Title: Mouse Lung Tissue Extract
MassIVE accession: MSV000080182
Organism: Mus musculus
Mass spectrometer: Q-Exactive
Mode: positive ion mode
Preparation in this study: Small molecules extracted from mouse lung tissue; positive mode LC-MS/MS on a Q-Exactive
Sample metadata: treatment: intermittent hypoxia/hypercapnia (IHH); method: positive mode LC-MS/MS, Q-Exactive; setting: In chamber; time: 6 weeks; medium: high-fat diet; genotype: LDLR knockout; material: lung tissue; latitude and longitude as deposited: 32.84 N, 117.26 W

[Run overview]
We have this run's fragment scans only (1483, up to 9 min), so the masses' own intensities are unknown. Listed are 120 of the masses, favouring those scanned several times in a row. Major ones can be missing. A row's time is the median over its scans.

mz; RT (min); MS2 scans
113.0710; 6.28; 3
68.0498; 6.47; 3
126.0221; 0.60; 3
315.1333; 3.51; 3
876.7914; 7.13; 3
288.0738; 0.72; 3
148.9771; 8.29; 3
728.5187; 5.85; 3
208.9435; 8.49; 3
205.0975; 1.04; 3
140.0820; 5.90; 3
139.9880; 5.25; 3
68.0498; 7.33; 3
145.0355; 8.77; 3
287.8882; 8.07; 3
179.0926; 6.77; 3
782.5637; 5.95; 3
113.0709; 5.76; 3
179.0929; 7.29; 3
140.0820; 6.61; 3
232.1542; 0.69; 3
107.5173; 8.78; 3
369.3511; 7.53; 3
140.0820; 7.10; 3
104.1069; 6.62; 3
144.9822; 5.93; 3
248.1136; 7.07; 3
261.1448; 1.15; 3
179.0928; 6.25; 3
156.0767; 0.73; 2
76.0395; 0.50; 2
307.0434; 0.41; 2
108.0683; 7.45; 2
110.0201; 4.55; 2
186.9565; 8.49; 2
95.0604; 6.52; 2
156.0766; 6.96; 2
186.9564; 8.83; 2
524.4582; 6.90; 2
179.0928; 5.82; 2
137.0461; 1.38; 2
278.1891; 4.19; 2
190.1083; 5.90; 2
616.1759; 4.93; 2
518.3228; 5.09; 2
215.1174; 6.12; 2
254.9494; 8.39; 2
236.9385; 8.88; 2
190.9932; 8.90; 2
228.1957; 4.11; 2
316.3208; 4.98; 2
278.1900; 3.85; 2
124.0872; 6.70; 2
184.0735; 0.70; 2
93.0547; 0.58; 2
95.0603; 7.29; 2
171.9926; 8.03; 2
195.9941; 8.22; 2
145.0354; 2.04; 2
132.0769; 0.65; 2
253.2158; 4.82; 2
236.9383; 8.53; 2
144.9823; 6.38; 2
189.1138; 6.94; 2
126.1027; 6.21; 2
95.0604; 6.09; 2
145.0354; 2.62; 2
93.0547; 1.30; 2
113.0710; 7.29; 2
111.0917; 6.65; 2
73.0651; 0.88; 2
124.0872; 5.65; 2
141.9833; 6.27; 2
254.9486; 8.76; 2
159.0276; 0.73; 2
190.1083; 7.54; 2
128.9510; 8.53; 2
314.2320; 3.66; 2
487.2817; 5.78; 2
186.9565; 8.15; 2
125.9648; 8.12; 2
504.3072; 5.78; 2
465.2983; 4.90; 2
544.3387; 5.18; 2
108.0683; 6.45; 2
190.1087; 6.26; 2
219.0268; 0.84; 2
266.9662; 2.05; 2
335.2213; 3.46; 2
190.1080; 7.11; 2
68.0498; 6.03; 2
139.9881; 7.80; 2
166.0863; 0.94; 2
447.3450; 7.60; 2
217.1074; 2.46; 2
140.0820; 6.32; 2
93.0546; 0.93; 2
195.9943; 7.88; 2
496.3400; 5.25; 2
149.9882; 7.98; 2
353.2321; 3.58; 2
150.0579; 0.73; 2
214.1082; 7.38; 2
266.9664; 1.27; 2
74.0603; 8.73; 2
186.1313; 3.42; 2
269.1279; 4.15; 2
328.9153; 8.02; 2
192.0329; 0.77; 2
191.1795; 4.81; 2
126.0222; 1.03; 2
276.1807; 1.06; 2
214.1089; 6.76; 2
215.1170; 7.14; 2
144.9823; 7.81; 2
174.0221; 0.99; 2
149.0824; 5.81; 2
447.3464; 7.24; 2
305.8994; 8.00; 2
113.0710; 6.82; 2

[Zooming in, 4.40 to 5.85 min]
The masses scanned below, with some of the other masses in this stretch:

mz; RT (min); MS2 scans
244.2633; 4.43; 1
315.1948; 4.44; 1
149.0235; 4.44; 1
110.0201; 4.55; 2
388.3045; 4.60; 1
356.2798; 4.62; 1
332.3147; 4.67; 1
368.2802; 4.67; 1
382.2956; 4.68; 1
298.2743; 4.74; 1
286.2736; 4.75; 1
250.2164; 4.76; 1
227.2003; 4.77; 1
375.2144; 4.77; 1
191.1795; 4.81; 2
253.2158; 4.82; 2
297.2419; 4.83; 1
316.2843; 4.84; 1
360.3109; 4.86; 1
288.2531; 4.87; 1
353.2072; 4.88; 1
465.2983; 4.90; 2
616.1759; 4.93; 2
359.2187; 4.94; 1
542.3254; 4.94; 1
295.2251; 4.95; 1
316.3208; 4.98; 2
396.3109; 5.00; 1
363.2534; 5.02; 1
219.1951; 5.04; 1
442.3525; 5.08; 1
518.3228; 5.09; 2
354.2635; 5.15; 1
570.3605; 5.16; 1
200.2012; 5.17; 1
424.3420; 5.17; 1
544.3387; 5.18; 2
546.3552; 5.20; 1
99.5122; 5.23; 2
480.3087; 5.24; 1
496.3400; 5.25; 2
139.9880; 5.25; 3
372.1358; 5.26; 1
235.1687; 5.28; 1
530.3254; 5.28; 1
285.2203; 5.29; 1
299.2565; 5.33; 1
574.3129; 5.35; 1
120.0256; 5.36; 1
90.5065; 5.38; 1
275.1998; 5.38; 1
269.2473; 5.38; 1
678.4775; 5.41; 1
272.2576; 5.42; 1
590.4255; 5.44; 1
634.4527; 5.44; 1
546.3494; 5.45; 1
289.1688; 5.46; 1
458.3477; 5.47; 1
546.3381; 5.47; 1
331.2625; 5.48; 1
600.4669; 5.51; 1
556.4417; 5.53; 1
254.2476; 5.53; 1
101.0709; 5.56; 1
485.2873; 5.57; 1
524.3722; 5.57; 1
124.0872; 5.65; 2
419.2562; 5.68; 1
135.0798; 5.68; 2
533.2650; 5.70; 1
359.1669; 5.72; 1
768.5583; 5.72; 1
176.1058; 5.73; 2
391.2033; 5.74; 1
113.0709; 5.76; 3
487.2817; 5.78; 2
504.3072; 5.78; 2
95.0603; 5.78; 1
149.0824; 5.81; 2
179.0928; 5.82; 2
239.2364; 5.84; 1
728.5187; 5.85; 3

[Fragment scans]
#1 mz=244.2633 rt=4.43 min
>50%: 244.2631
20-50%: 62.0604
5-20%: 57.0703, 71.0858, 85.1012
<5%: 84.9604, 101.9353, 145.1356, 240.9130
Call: C15H34NO+; most likely C15H33NO as [M+H]+. No structure assigned. Estimated probability 0.99.
Candidates for C15H33NO [M+H]+, with the chance of each: 0.16 2-(tridecan-2-ylamino)ethanol, CCCCCCCCCCCC(C)NCCO; 0.84 something else

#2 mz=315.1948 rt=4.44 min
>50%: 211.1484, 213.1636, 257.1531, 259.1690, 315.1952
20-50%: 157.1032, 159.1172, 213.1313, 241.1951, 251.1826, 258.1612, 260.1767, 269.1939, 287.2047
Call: Ion formula C20H27O3+; adduct and structure open. Estimated probability 1.00.

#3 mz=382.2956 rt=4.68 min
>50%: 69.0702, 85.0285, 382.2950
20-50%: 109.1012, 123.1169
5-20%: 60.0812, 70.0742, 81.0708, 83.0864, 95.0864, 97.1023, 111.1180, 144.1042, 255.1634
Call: Assigned ions: 123.1169 C9H15+, 109.1012 C8H13+, 85.0285 C4H5O2+, 83.0864 C6H11+, 69.0702 C5H9+, 60.0812 C3H10N+. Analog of CAR 18:2; mass difference -42.0470, -C3H6. (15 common, 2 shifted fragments) Formula C22H39NO4, [M+H]+. Most simply C3H6 fewer (shorter chain), position undetermined. The scaffold is a hypothesis.

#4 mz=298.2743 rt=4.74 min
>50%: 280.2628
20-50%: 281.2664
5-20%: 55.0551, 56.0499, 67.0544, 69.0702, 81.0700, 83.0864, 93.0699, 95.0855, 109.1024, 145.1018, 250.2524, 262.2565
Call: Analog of SPB 17:1;O2; mass difference +12.0000, +C. 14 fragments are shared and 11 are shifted. Formula C18H35NO2, [M+H]+. The formula is firmer than the structure.

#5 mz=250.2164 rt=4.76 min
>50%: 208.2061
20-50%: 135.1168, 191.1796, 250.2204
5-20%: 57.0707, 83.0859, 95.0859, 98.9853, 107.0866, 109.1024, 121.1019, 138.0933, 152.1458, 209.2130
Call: Ion formula C16H28NO+; adduct and structure open. Estimated probability 0.99.

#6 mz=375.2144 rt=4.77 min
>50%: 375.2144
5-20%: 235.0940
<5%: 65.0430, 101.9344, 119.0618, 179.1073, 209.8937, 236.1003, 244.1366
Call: Ion formula C20H32NaO5+; adduct and structure open. Estimated probability 0.90.

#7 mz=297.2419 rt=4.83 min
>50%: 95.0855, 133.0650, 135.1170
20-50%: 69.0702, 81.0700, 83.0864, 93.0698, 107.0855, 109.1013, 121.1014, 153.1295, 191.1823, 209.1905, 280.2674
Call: C18H33O3+; most likely C18H32O3 as [M+H]+. No structure assigned. Estimated probability 0.72.

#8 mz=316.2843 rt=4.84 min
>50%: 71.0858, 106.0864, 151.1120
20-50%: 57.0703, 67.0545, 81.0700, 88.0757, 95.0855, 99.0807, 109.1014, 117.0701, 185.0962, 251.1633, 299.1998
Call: Assigned ions: 151.1120 C10H15O+, 106.0864 C4H12NO2+, 71.0858 C5H11+. Ion formula C18H38NO3+; adduct and structure open. Estimated probability 0.98.

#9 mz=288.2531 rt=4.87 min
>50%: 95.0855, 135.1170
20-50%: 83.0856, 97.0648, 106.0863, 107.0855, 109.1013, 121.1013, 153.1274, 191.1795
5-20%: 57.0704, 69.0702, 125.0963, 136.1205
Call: Ion formula C16H34NO3+; adduct and structure open. Estimated probability 0.97.

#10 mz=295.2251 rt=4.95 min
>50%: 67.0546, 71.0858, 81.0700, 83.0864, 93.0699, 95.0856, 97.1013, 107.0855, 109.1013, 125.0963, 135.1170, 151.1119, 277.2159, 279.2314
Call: Peaks explained: 95.0856 C7H11+, 81.0700 C6H9+. Ion formula C18H31O3+; adduct and structure open. Estimated probability 1.00.

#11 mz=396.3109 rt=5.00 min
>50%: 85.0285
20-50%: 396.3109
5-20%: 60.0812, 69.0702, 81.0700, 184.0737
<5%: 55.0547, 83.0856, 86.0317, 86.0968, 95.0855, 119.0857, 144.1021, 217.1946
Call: Ion formula C23H42NO4+; adduct and structure open. Estimated probability 1.00. Likely class: Fatty Acyls.

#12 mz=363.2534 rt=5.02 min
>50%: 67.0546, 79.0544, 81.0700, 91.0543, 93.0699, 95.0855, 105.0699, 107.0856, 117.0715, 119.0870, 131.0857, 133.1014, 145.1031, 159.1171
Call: Fragment formulas: 131.0857 C10H11+, 105.0699 C8H9+, 95.0855 C7H11+, 93.0699 C7H9+, 91.0543 C7H7+, 81.0700 C6H9+. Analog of 7-hydroxy-1,4a-dimethyl-9-oxo-7-propan-2-yl-2,3,4,4b,5,6,10,10a-octahydrophenanthrene-1-carboxylic acid (CC(C)C1(O)C=C2C(=O)CC3C(C)(C(=O)O)CCCC3(C)C2CC1); mass difference +28.0313, +C2H4. 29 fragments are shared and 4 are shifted. That gives C22H34O4 ([M+H]+). Treat the relationship as a lead only.

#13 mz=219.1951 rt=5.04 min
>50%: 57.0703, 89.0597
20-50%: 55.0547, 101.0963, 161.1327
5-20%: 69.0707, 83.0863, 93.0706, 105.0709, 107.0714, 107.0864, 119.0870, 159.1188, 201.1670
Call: C12H27O3+; most likely C12H26O3 as [M+H]+. No structure assigned. Estimated probability 0.99. Likely class: Organooxygen compounds.
Candidates for C12H26O3 [M+H]+, with the chance of each: 0.48 1-[2-(2-butoxyethoxy)ethoxy]butane, CCCCOCCOCCOCCCC; 0.52 something else

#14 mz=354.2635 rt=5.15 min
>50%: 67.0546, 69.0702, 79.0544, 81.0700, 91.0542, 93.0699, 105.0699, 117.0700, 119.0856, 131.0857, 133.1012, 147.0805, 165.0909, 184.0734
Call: C20H32O4, [M+NH4]+: 14-hydroxy-14-(hydroxymethyl)-5,9-dimethyltetracyclo[11.2.1.0,.0,]hexadecane-5-carboxylic acid or an isomer (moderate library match). CC1(C(=O)O)CCCC2(C)C3CCC4CC3(CCC12)CC4(O)CO

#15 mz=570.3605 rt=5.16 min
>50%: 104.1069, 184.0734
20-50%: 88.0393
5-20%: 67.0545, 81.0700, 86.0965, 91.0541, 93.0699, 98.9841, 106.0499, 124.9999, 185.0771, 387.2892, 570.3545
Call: By mass alone: 106.0499 C3H8NO3+, 104.1069 C5H14NO+, 93.0699 C7H9+, 88.0393 C3H6NO2+, 86.0965 C5H12N+.

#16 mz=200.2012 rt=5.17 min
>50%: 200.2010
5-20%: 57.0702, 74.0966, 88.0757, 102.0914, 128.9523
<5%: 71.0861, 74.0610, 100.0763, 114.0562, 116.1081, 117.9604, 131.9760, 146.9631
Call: C12H26NO+; most likely C12H25NO as [M+H]+. No structure assigned. Estimated probability 0.95.

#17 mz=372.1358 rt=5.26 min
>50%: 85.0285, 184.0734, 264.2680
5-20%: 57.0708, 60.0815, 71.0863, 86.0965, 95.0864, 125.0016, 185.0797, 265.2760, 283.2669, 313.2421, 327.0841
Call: By mass alone: 95.0864 C7H11+, 86.0965 C5H12N+, 85.0285 C4H5O2+, 60.0815 C3H10N+, 57.0708 C4H9+.

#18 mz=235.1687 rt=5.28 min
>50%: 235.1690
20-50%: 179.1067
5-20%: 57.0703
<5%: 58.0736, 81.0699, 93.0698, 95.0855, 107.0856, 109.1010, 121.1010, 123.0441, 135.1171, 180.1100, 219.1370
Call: Fragment formulas: 179.1067 C11H15O2+, 57.0703 C4H9+. Ion formula C15H23O2+; adduct and structure open. Estimated probability 1.00.

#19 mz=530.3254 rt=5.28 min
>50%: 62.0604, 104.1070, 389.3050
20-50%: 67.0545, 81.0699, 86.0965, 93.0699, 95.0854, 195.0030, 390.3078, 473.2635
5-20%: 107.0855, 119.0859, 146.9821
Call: Assigned product ions: 473.2635 C24H42O7P+, 389.3050 C25H41O3+, 104.1070 C5H14NO+, 95.0854 C7H11+, 81.0699 C6H9+, 62.0604 C2H8NO+. Ion formula C27H49NO7P+; adduct and structure open. Estimated probability 0.97.

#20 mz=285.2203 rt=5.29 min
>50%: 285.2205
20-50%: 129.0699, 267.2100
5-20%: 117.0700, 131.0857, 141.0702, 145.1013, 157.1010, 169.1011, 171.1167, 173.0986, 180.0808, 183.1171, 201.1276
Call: Ion formula C20H29O+; adduct and structure open. Estimated probability 1.00.

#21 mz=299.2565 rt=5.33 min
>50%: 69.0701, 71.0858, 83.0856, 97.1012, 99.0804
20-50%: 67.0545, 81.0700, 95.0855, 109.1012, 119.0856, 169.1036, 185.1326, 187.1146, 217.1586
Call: Ion formula probably C18H35O3+. Estimated probability 0.58.

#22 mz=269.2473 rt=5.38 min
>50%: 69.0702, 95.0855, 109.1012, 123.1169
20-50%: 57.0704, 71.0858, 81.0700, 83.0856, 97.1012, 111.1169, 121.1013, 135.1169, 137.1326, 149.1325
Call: Fragment formulas: 123.1169 C9H15+, 109.1012 C8H13+, 69.0702 C5H9+. Ion formula C17H33O2+; adduct and structure open. Estimated probability 1.00.

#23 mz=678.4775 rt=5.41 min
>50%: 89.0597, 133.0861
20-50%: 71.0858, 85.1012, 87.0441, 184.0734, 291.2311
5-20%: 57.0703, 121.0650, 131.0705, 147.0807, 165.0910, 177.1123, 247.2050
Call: Level 3: related to the [M+NH4]+ ion of Nonoxynol-9, CCCCCCCCCc1ccc(OCCOCCOCCOCCOCCOCCOCCOCCOCCO)cc1, with +C2H4O (+44.0262 Da). (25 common, 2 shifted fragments) Formula C35H64O11, [M+NH4]+. The formula is firmer than the structure.

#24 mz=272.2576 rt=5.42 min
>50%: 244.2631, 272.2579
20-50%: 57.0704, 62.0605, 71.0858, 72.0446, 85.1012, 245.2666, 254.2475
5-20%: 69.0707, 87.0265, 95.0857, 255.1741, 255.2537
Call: Ion formula C16H34NO2+; adduct and structure open. Estimated probability 1.00.

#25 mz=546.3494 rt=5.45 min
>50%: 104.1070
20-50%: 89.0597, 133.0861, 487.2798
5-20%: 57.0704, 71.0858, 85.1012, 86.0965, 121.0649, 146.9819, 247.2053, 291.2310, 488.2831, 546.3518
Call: C26H54NO7P, [M+Na]+: LPC 18:0 or an isomer (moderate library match).

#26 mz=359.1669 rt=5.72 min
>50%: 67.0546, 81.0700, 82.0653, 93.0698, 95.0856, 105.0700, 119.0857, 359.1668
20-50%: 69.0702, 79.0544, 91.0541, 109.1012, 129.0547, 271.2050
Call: By mass alone: 105.0700 C8H9+, 95.0856 C7H11+, 93.0698 C7H9+, 82.0653 C5H8N+, 81.0700 C6H9+.

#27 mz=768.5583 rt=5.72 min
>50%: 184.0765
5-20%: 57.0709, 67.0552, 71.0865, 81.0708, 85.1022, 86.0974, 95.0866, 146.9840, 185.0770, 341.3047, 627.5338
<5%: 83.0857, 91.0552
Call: Ion formula probably C43H79NO8P+. Estimated probability 0.63.

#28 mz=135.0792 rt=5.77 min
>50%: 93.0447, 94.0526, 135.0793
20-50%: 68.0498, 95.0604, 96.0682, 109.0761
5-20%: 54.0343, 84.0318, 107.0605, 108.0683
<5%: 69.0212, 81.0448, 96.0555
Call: By mass alone: 107.0605 C6H7N2+, 95.0604 C5H7N2+, 93.0447 C5H5N2+, 68.0498 C4H6N+.

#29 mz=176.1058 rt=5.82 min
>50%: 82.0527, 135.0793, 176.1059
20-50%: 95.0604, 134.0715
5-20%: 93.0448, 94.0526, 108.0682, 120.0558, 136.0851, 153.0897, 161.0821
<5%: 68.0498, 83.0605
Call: Ion formula probably C11H14NO+. The call may need more than this one scan.

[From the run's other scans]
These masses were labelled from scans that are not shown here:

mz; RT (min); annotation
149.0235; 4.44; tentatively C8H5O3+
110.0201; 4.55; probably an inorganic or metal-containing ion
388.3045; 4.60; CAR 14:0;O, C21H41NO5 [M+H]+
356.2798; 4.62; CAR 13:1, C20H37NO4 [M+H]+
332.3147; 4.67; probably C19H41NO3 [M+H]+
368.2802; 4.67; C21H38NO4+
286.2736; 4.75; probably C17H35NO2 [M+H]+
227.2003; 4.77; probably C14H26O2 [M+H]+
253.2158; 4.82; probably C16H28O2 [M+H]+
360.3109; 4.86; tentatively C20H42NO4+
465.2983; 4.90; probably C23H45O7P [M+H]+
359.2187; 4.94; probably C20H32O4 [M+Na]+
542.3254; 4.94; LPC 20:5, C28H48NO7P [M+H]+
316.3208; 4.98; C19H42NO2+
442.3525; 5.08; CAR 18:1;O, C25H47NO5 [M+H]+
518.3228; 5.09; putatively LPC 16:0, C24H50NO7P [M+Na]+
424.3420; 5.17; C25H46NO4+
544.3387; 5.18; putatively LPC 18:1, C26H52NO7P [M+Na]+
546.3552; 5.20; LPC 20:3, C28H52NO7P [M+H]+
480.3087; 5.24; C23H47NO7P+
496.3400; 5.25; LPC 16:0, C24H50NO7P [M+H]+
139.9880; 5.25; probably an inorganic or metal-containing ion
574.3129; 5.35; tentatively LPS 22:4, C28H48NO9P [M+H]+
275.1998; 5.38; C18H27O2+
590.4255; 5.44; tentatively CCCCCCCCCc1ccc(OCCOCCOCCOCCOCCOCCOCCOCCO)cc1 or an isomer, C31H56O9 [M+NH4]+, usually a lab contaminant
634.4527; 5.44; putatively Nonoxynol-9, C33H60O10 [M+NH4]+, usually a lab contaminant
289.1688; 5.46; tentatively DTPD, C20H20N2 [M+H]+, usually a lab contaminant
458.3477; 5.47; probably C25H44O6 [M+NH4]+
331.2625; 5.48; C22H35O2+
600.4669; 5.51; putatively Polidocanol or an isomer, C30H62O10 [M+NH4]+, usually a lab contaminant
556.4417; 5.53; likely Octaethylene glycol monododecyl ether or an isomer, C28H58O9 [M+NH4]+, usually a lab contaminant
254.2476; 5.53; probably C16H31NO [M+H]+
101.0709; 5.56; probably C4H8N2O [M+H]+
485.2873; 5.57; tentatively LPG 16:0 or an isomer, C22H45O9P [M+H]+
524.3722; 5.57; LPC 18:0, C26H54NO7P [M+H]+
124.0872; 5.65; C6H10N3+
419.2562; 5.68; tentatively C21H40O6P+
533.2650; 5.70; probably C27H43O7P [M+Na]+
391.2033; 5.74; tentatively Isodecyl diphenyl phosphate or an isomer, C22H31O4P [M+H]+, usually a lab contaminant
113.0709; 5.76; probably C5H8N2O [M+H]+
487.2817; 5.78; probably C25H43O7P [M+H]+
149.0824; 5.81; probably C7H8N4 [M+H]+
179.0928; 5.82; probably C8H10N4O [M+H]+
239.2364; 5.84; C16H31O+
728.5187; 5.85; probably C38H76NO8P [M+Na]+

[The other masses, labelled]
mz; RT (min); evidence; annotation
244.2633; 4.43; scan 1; probably C15H33NO [M+H]+
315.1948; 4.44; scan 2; C20H27O3+
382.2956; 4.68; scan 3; probably C22H39NO4 [M+H]+
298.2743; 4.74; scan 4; probably C18H35NO2 [M+H]+
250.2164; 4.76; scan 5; C16H28NO+
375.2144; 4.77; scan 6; C20H32NaO5+
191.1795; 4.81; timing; probably [M+H-2H2O]+ of the molecule that gives 227.2003 (C14H26O2)
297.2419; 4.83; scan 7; probably C18H32O3 [M+H]+
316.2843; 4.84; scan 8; C18H38NO3+
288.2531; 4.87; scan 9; C16H34NO3+
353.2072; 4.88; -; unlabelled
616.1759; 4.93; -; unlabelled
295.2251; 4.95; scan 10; C18H31O3+
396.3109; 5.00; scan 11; C23H42NO4+
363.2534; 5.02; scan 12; probably C22H34O4 [M+H]+
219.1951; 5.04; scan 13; probably C12H26O3 [M+H]+
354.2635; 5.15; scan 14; tentatively 14-hydroxy-14-(hydroxymethyl)-5,9-dimethyltetracyclo[11.2.1.0,.0,]hexadecane-5-carboxylic acid or an isomer, C20H32O4 [M+NH4]+
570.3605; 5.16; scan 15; unlabelled
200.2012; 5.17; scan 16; probably C12H25NO [M+H]+
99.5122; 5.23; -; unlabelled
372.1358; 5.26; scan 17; unlabelled
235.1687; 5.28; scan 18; C15H23O2+
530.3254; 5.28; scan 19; C27H49NO7P+
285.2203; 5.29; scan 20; C20H29O+
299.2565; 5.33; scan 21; tentatively C18H35O3+
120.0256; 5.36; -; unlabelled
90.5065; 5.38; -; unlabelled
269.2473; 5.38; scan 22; C17H33O2+
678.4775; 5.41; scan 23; probably C35H64O11 [M+NH4]+
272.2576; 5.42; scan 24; C16H34NO2+
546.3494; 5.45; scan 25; tentatively LPC 18:0 or an isomer, C26H54NO7P [M+Na]+
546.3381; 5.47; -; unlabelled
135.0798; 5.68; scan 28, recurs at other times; unlabelled (perhaps background, or a peak's tail)
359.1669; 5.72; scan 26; unlabelled
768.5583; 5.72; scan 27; tentatively C43H79NO8P+
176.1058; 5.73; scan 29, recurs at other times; tentatively C11H14NO+ (perhaps background, or a peak's tail)
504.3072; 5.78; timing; probably [M+NH4]+ of the molecule that gives 487.2817 (C25H43O7P)
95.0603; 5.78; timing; probably [M+H-H2O]+ of the molecule that gives 113.0709 (C5H8N2O)

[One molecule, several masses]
- At 4.77 min, 2 masses probably come from one molecule, C14H26O2: 227.2003 [M+H]+ and 191.1795 [M+H-2H2O]+.
- At 5.76 min, 2 masses probably come from one molecule, C5H8N2O: 113.0709 [M+H]+ and 95.0603 [M+H-H2O]+.
- At 5.78 min, 2 masses probably come from one molecule, C25H43O7P: 487.2817 [M+H]+ and 504.3072 [M+NH4]+.